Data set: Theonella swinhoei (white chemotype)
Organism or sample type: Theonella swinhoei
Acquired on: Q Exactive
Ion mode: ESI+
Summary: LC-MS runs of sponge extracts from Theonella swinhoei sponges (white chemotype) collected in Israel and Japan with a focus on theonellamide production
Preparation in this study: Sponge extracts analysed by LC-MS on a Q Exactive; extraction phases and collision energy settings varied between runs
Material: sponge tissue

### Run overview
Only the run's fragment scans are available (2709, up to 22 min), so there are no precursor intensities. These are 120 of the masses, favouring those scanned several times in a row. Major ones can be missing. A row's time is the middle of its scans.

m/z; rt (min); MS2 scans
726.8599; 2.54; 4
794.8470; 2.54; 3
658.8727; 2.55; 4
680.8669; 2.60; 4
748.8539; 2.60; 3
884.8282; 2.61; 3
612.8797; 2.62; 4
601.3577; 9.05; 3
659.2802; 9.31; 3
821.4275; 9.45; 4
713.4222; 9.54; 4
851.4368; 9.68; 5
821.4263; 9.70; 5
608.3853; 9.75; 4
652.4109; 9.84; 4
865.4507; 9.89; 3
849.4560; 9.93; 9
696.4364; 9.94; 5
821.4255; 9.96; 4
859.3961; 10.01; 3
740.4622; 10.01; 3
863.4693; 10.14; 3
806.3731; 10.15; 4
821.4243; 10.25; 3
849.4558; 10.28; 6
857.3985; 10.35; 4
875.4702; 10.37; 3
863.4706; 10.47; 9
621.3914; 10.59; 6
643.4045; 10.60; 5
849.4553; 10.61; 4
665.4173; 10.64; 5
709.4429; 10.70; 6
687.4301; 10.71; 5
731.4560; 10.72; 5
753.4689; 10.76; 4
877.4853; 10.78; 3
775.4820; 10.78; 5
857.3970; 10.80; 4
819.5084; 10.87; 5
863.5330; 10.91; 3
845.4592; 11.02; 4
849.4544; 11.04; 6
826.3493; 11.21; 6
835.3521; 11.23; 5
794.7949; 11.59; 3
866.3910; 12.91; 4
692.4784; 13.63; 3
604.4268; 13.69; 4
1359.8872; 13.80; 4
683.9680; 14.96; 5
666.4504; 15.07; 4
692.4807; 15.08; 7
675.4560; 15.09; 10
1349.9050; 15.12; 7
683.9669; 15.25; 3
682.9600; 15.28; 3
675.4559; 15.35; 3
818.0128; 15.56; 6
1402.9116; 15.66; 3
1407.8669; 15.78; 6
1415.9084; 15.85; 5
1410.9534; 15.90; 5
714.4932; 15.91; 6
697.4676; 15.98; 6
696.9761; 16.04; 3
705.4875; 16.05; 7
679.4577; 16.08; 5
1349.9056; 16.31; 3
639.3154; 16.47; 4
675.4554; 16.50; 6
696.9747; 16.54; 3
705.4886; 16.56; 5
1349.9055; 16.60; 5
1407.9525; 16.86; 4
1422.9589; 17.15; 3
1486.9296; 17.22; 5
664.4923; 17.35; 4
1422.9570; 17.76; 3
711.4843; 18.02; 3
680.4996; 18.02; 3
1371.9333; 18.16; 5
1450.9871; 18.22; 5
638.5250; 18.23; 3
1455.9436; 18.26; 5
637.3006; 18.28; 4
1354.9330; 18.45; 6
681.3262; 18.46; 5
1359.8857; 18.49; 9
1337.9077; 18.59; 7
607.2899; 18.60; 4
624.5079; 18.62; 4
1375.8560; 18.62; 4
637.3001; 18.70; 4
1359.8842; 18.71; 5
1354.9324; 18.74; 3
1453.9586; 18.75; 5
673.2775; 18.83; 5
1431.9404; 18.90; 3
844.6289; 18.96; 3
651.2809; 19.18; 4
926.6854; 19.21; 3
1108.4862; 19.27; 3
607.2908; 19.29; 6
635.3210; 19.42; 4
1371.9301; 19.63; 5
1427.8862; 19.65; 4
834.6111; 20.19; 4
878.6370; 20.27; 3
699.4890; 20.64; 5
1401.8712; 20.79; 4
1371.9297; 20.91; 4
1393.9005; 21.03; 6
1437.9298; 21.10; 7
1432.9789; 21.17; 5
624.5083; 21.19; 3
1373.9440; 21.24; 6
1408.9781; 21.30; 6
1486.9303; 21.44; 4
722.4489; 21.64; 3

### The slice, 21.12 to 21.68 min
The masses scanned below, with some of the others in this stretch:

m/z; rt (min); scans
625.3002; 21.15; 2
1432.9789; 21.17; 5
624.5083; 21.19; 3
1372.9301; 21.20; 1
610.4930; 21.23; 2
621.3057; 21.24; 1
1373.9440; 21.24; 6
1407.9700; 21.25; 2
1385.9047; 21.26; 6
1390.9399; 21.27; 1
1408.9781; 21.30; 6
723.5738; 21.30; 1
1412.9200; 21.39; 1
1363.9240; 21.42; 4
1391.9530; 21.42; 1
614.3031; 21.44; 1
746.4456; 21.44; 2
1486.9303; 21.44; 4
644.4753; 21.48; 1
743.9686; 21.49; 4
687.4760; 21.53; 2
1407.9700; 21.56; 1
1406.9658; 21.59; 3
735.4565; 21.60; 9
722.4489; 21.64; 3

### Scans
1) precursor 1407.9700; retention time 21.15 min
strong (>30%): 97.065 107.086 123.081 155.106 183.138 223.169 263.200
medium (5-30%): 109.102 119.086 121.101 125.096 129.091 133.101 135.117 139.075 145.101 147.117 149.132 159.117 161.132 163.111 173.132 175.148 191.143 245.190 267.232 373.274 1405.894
Fragments with one fitting formula: 149.132 C11H17+, 145.101 C11H13+, 135.117 C10H15+, 133.101 C10H13+, 121.101 C9H13+, 119.086 C9H11+, 109.102 C8H13+, 107.086 C8H11+, 97.065 C6H9O+. No confident formula. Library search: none.

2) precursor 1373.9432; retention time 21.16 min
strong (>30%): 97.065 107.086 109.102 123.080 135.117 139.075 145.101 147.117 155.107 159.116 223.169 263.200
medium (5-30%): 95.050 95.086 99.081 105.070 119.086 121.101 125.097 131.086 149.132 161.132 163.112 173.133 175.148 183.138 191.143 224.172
Ion formula probably C78H133O19+. (p = 0.68).
Peaks: 191.143 C13H19O+ | 175.148 C13H19+ | 173.133 C13H17+ | 163.112 C11H15O+ | 161.132 C12H17+ | 155.107 C9H15O2+ | 149.132 C11H17+ | 147.117 C11H15+ | 139.075 C8H11O2+ | 135.117 C10H15+ | 131.086 C10H11+ | 125.097 C8H13O+ | 123.080 C8H11O+ | 121.101 C9H13+ | 119.086 C9H11+ | 109.102 C8H13+ | 107.086 C8H11+ | 105.070 C8H9+ | 99.081 C6H11O+ | 97.065 C6H9O+ | 95.086 C7H11+ | 95.050 C6H7O+
Ranked candidates for C78H134O20 [M+H-H2O]+: COC1CC(C)OC(CCC(C)C(O)C(C)C2OC(=O)C=CC(C)=CCC(O)CC3CCCC(CC(OC)C(C)C(O)CC(O)C(C)C(C(C)C(O)C(C)CCC4CC(OC)CC(C)O4)OC(=O)C=CC(C)=CCC(O)CC4C=CCC(CC(OC)C(C)C(O)CC(O)C2C)O4)O3)C1 (0.16) | other (0.84)

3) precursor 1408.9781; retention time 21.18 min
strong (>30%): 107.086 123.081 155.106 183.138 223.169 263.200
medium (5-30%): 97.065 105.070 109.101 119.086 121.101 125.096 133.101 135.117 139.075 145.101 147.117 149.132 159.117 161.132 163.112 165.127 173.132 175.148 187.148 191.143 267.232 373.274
Ion formula probably C78H138NO20+. (p = 0.51).
Peaks: 373.274 C24H37O3+ | 267.232 C17H31O2+ | 187.148 C14H19+ | 183.138 C11H19O2+ | 175.148 C13H19+ | 173.132 C13H17+ | 165.127 C11H17O+ | 163.112 C11H15O+ | 161.132 C12H17+ | 159.117 C12H15+ | 155.106 C9H15O2+ | 149.132 C11H17+ | 147.117 C11H15+ | 145.101 C11H13+ | 139.075 C8H11O2+ | 135.117 C10H15+ | 133.101 C10H13+ | 125.096 C8H13O+ | 123.081 C8H11O+ | 121.101 C9H13+ | 119.086 C9H11+ | 109.101 C8H13+ | 107.086 C8H11+ | 105.070 C8H9+ | 97.065 C6H9O+
Ranked candidates for C78H134O20 [M+NH4]+: COC1CC(C)OC(CCC(C)C(O)C(C)C2OC(=O)C=CC(C)=CCC(O)CC3CCCC(CC(OC)C(C)C(O)CC(O)C(C)C(C(C)C(O)C(C)CCC4CC(OC)CC(C)O4)OC(=O)C=CC(C)=CCC(O)CC4C=CCC(CC(OC)C(C)C(O)CC(O)C2C)O4)O3)C1 (0.18) | other (0.82)

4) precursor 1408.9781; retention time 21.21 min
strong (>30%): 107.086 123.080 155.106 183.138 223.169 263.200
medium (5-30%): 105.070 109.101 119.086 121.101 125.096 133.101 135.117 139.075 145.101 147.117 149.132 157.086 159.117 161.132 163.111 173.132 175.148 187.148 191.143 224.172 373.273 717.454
Ion formula probably C78H138NO20+. (p = 0.51).
Peaks: 187.148 C14H19+ | 183.138 C11H19O2+ | 175.148 C13H19+ | 173.132 C13H17+ | 163.111 C11H15O+ | 161.132 C12H17+ | 159.117 C12H15+ | 157.086 C8H13O3+ | 155.106 C9H15O2+ | 149.132 C11H17+ | 147.117 C11H15+ | 145.101 C11H13+ | 139.075 C8H11O2+ | 135.117 C10H15+ | 133.101 C10H13+ | 125.096 C8H13O+ | 123.080 C8H11O+ | 121.101 C9H13+ | 119.086 C9H11+ | 109.101 C8H13+ | 107.086 C8H11+ | 105.070 C8H9+
Ranked candidates for C78H134O20 [M+NH4]+: COC1CC(C)OC(CCC(C)C(O)C(C)C2OC(=O)C=CC(C)=CCC(O)CC3CCCC(CC(OC)C(C)C(O)CC(O)C(C)C(C(C)C(O)C(C)CCC4CC(OC)CC(C)O4)OC(=O)C=CC(C)=CCC(O)CC4C=CCC(CC(OC)C(C)C(O)CC(O)C2C)O4)O3)C1 (0.18) | other (0.82)

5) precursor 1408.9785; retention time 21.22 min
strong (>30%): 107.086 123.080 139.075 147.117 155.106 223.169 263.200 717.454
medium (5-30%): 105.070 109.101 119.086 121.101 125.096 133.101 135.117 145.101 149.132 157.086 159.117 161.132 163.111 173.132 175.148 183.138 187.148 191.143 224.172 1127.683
Ion formula probably C78H138NO20+. (p = 0.51).
Peaks: 191.143 C13H19O+ | 183.138 C11H19O2+ | 175.148 C13H19+ | 173.132 C13H17+ | 163.111 C11H15O+ | 161.132 C12H17+ | 159.117 C12H15+ | 157.086 C8H13O3+ | 155.106 C9H15O2+ | 149.132 C11H17+ | 147.117 C11H15+ | 145.101 C11H13+ | 139.075 C8H11O2+ | 135.117 C10H15+ | 133.101 C10H13+ | 125.096 C8H13O+ | 123.080 C8H11O+ | 121.101 C9H13+ | 119.086 C9H11+ | 109.101 C8H13+ | 107.086 C8H11+ | 105.070 C8H9+
Ranked candidates for C78H134O20 [M+NH4]+: COC1CC(C)OC(CCC(C)C(O)C(C)C2OC(=O)C=CC(C)=CCC(O)CC3CCCC(CC(OC)C(C)C(O)CC(O)C(C)C(C(C)C(O)C(C)CCC4CC(OC)CC(C)O4)OC(=O)C=CC(C)=CCC(O)CC4C=CCC(CC(OC)C(C)C(O)CC(O)C2C)O4)O3)C1 (0.18) | other (0.82)

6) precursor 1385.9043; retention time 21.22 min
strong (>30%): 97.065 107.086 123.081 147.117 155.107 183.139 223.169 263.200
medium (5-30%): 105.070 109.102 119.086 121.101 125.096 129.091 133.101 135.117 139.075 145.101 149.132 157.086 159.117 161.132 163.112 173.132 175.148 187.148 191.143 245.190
Likely formula C76H130O20 ([M+Na]+, ion C76H130NaO20+). This ion alone may not settle the call. (p = 0.72).
Peaks: 263.200 C15H28NaO2+ | 245.190 C15H26NaO+ | 191.143 C13H19O+ | 187.148 C14H19+ | 183.139 C11H19O2+ | 175.148 C13H19+ | 173.132 C13H17+ | 163.112 C11H15O+ | 161.132 C12H17+ | 159.117 C12H15+ | 157.086 C8H13O3+ | 155.107 C9H15O2+ | 149.132 C11H17+ | 147.117 C11H15+ | 145.101 C11H13+ | 139.075 C8H11O2+ | 135.117 C10H15+ | 133.101 C10H13+ | 129.091 C7H13O2+ | 125.096 C8H13O+ | 123.081 C8H11O+ | 121.101 C9H13+ | 119.086 C9H11+ | 109.102 C8H13+ | 107.086 C8H11+ | 105.070 C8H9+ | 97.065 C6H9O+

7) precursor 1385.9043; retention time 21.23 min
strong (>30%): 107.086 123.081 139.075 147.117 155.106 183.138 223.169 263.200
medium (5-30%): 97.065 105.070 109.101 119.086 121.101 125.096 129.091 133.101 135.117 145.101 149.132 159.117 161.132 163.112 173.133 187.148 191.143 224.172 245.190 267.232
Likely formula C76H130O20 ([M+Na]+, ion C76H130NaO20+). This ion alone may not settle the call. (p = 0.72).
Peaks: 267.232 C17H31O2+ | 245.190 C17H25O+ | 191.143 C13H19O+ | 183.138 C11H19O2+ | 173.133 C13H17+ | 163.112 C11H15O+ | 161.132 C12H17+ | 159.117 C12H15+ | 155.106 C9H15O2+ | 149.132 C11H17+ | 147.117 C11H15+ | 145.101 C11H13+ | 139.075 C8H11O2+ | 135.117 C10H15+ | 133.101 C10H13+ | 129.091 C7H13O2+ | 125.096 C8H13O+ | 123.081 C8H11O+ | 121.101 C9H13+ | 119.086 C9H11+ | 109.101 C8H13+ | 107.086 C8H11+ | 105.070 C8H9+ | 97.065 C6H9O+

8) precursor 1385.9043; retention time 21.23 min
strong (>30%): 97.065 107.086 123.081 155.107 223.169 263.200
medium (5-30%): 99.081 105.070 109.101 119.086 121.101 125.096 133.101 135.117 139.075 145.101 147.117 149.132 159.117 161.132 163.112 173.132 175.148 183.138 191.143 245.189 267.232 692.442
Likely formula C76H130O20 ([M+Na]+, ion C76H130NaO20+). This ion alone may not settle the call. (p = 0.72).
Peaks: 267.232 C17H31O2+ | 263.200 C15H28NaO2+ | 245.189 C15H26NaO+ | 183.138 C11H19O2+ | 175.148 C13H19+ | 163.112 C11H15O+ | 161.132 C12H17+ | 159.117 C12H15+ | 155.107 C9H15O2+ | 149.132 C11H17+ | 147.117 C11H15+ | 145.101 C11H13+ | 139.075 C8H11O2+ | 135.117 C10H15+ | 133.101 C10H13+ | 125.096 C8H13O+ | 123.081 C8H11O+ | 121.101 C9H13+ | 119.086 C9H11+ | 109.101 C8H13+ | 107.086 C8H11+ | 105.070 C8H9+ | 99.081 C6H11O+ | 97.065 C6H9O+

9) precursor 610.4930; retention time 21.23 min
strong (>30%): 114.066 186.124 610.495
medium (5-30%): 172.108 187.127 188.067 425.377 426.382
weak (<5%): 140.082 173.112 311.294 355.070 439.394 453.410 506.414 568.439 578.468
Fragments with one fitting formula: 172.108 C7H14N3O2+, 114.066 C4H8N3O+. No confident formula. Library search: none.

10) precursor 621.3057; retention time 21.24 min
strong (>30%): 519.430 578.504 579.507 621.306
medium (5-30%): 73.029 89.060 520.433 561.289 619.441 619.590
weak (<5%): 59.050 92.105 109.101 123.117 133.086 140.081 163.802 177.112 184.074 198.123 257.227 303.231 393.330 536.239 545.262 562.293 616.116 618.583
Fragments with one fitting formula: 89.060 C4H9O2+, 73.029 C3H5O2+. No confident formula. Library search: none.

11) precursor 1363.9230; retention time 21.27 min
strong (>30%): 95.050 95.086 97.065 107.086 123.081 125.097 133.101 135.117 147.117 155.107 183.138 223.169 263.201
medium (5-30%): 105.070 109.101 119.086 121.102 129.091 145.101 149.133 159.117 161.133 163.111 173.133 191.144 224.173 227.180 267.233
Likely formula C76H130O20 ([M+H]+, ion C76H131O20+). (p = 0.74).
Peaks: 267.233 C17H31O2+ | 263.201 C17H27O2+ | 227.180 C17H23+ | 191.144 C13H19O+ | 183.138 C11H19O2+ | 173.133 C13H17+ | 163.111 C11H15O+ | 161.133 C12H17+ | 159.117 C12H15+ | 155.107 C9H15O2+ | 149.133 C11H17+ | 147.117 C11H15+ | 145.101 C11H13+ | 135.117 C10H15+ | 133.101 C10H13+ | 129.091 C7H13O2+ | 125.097 C8H13O+ | 123.081 C8H11O+ | 121.102 C9H13+ | 119.086 C9H11+ | 109.101 C8H13+ | 107.086 C8H11+ | 105.070 C8H9+ | 97.065 C6H9O+ | 95.086 C7H11+ | 95.050 C6H7O+

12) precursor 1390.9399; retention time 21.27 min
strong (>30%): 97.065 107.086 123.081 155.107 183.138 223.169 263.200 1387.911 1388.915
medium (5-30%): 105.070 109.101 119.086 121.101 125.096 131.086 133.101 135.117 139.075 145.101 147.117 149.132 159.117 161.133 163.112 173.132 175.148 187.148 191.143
Fragments with one fitting formula: 161.133 C12H17+, 145.101 C11H13+, 135.117 C10H15+, 133.101 C10H13+, 131.086 C10H11+, 121.101 C9H13+, 119.086 C9H11+, 109.101 C8H13+, 107.086 C8H11+, 105.070 C8H9+, 97.065 C6H9O+. No confident formula. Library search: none.

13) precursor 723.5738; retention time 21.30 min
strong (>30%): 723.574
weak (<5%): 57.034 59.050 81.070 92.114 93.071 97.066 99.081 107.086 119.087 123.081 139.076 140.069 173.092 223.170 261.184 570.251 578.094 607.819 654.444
Likely formula C41H80O8 ([M+Na]+, ion C41H80NaO8+). This ion alone may not settle the call. (p = 0.90).
Peaks: 723.574 C41H80NaO8+ precursor | 261.184 C15H26NaO2+ | 223.170 C14H23O2+ | 139.076 C8H11O2+ | 123.081 C8H11O+ | 119.087 C9H11+ | 107.086 C8H11+ | 99.081 C6H11O+ | 97.066 C6H9O+ | 93.071 C7H9+ | 81.070 C6H9+ | 59.050 C3H7O+ | 57.034 C3H5O+

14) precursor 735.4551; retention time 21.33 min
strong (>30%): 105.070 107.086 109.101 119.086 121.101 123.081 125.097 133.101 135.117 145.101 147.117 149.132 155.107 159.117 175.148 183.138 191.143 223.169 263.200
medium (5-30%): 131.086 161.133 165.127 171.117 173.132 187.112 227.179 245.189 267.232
Fragments with one fitting formula: 173.132 C13H17+, 161.133 C12H17+, 149.132 C11H17+, 147.117 C11H15+, 145.101 C11H13+, 135.117 C10H15+, 133.101 C10H13+, 131.086 C10H11+, 125.097 C8H13O+, 121.101 C9H13+, 119.086 C9H11+, 109.101 C8H13+, 107.086 C8H11+, 105.070 C8H9+. No confident formula. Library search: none.

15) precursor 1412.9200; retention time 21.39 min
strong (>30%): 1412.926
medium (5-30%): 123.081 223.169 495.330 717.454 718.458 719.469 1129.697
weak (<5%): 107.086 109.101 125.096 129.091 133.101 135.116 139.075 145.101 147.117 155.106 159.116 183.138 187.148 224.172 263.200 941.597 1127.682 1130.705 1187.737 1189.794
Fragments with one fitting formula: 133.101 C10H13+, 109.101 C8H13+, 107.086 C8H11+. No confident formula. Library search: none.

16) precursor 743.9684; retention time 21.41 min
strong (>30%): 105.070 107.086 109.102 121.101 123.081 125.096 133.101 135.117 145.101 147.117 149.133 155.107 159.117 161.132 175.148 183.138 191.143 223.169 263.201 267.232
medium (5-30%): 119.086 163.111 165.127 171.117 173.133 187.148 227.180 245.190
Fragments with one fitting formula: 173.133 C13H17+, 159.117 C12H15+, 149.133 C11H17+, 147.117 C11H15+, 145.101 C11H13+, 135.117 C10H15+, 133.101 C10H13+, 123.081 C8H11O+, 121.101 C9H13+, 119.086 C9H11+, 109.102 C8H13+, 107.086 C8H11+, 105.070 C8H9+. No confident formula. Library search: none.

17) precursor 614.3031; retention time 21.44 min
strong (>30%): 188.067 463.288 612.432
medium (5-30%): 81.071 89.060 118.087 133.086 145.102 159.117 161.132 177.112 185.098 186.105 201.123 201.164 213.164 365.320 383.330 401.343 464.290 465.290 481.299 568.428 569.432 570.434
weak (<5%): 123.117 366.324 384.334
Fragments with one fitting formula: 161.132 C12H17+, 145.102 C11H13+, 118.087 C5H12NO2+, 89.060 C4H9O2+, 81.071 C6H9+. Commonly read as 89.060 (polyethylene glycol unit), though other structures fit. No confident formula. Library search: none.

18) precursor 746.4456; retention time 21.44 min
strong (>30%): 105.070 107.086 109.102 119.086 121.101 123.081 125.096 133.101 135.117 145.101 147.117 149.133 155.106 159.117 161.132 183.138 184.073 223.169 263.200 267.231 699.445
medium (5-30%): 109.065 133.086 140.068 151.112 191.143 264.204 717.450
Fragments with one fitting formula: 159.117 C12H15+, 149.133 C11H17+, 145.101 C11H13+, 135.117 C10H15+, 121.101 C9H13+, 119.086 C9H11+, 109.102 C8H13+, 109.065 C7H9O+, 107.086 C8H11+, 105.070 C8H9+. No confident formula. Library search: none.

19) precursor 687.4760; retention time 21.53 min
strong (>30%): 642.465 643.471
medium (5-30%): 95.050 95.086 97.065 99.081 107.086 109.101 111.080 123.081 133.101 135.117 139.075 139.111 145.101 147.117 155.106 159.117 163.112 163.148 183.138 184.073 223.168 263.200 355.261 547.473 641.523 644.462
Fragments with one fitting formula: 163.148 C12H19+, 147.117 C11H15+, 145.101 C11H13+, 135.117 C10H15+, 133.101 C10H13+, 109.101 C8H13+, 107.086 C8H11+, 99.081 C6H11O+, 97.065 C6H9O+, 95.086 C7H11+, 95.050 C6H7O+. No confident formula. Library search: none.

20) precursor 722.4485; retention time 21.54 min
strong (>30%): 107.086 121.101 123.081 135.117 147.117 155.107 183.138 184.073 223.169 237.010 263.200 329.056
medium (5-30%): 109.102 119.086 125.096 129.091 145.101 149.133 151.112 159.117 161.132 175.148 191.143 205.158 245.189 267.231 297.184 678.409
Fragments with one fitting formula: 159.117 C12H15+, 149.133 C11H17+, 147.117 C11H15+, 135.117 C10H15+, 121.101 C9H13+, 119.086 C9H11+, 109.102 C8H13+, 107.086 C8H11+. No confident formula. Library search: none.

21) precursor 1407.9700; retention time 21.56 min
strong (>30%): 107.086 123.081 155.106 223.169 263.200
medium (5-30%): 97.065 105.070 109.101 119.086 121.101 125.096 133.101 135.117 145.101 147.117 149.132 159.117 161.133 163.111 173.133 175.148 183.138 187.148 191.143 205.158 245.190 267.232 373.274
Ion formula probably C78H136NO20+. The selected precursor is its M+1 isotope peak. (p = 0.81)

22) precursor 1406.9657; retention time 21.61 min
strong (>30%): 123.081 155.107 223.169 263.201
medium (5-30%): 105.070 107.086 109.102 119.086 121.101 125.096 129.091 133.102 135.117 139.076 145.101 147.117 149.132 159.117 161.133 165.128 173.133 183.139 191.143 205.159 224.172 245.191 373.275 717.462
Ion formula probably C78H136NO20+. (p = 0.51).
Peaks: 373.275 C24H37O3+ | 263.201 C17H27O2+ | 245.191 C17H25O+ | 205.159 C14H21O+ | 191.143 C13H19O+ | 183.139 C11H19O2+ | 173.133 C13H17+ | 165.128 C11H17O+ | 161.133 C12H17+ | 159.117 C12H15+ | 155.107 C9H15O2+ | 147.117 C11H15+ | 145.101 C11H13+ | 139.076 C8H11O2+ | 135.117 C10H15+ | 133.102 C10H13+ | 129.091 C7H13O2+ | 125.096 C8H13O+ | 123.081 C8H11O+ | 121.101 C9H13+ | 119.086 C9H11+ | 109.102 C8H13+ | 107.086 C8H11+ | 105.070 C8H9+

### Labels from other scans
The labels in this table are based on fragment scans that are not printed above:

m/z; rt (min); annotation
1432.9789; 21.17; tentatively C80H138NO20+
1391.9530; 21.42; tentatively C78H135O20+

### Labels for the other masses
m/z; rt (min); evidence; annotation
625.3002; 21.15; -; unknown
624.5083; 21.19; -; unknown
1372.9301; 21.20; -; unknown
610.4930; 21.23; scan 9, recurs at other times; unknown (perhaps background, or a peak's tail)
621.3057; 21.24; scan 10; unknown
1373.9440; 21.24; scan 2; tentatively C78H133O19+
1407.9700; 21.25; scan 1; unknown
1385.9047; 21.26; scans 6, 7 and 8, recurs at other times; probably C76H130O20 [M+Na]+ (perhaps background, or a peak's tail)
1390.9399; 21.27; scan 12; unknown
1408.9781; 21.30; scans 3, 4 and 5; tentatively C78H138NO20+
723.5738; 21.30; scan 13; probably C41H80O8 [M+Na]+
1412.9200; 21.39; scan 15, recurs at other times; unknown (perhaps background, or a peak's tail)
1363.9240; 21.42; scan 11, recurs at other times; probably C76H130O20 [M+H]+ (perhaps background, or a peak's tail)
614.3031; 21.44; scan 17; unknown
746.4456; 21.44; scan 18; unknown
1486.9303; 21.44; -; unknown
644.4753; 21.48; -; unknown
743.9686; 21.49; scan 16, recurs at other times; unknown (perhaps background, or a peak's tail)
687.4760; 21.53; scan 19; unknown
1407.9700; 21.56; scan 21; perhaps an isotope peak of C78H136NO20+
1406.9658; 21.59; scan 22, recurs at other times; tentatively C78H136NO20+ (perhaps background, or a peak's tail)
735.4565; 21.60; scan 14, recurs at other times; unknown (perhaps background, or a peak's tail)
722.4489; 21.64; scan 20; unknown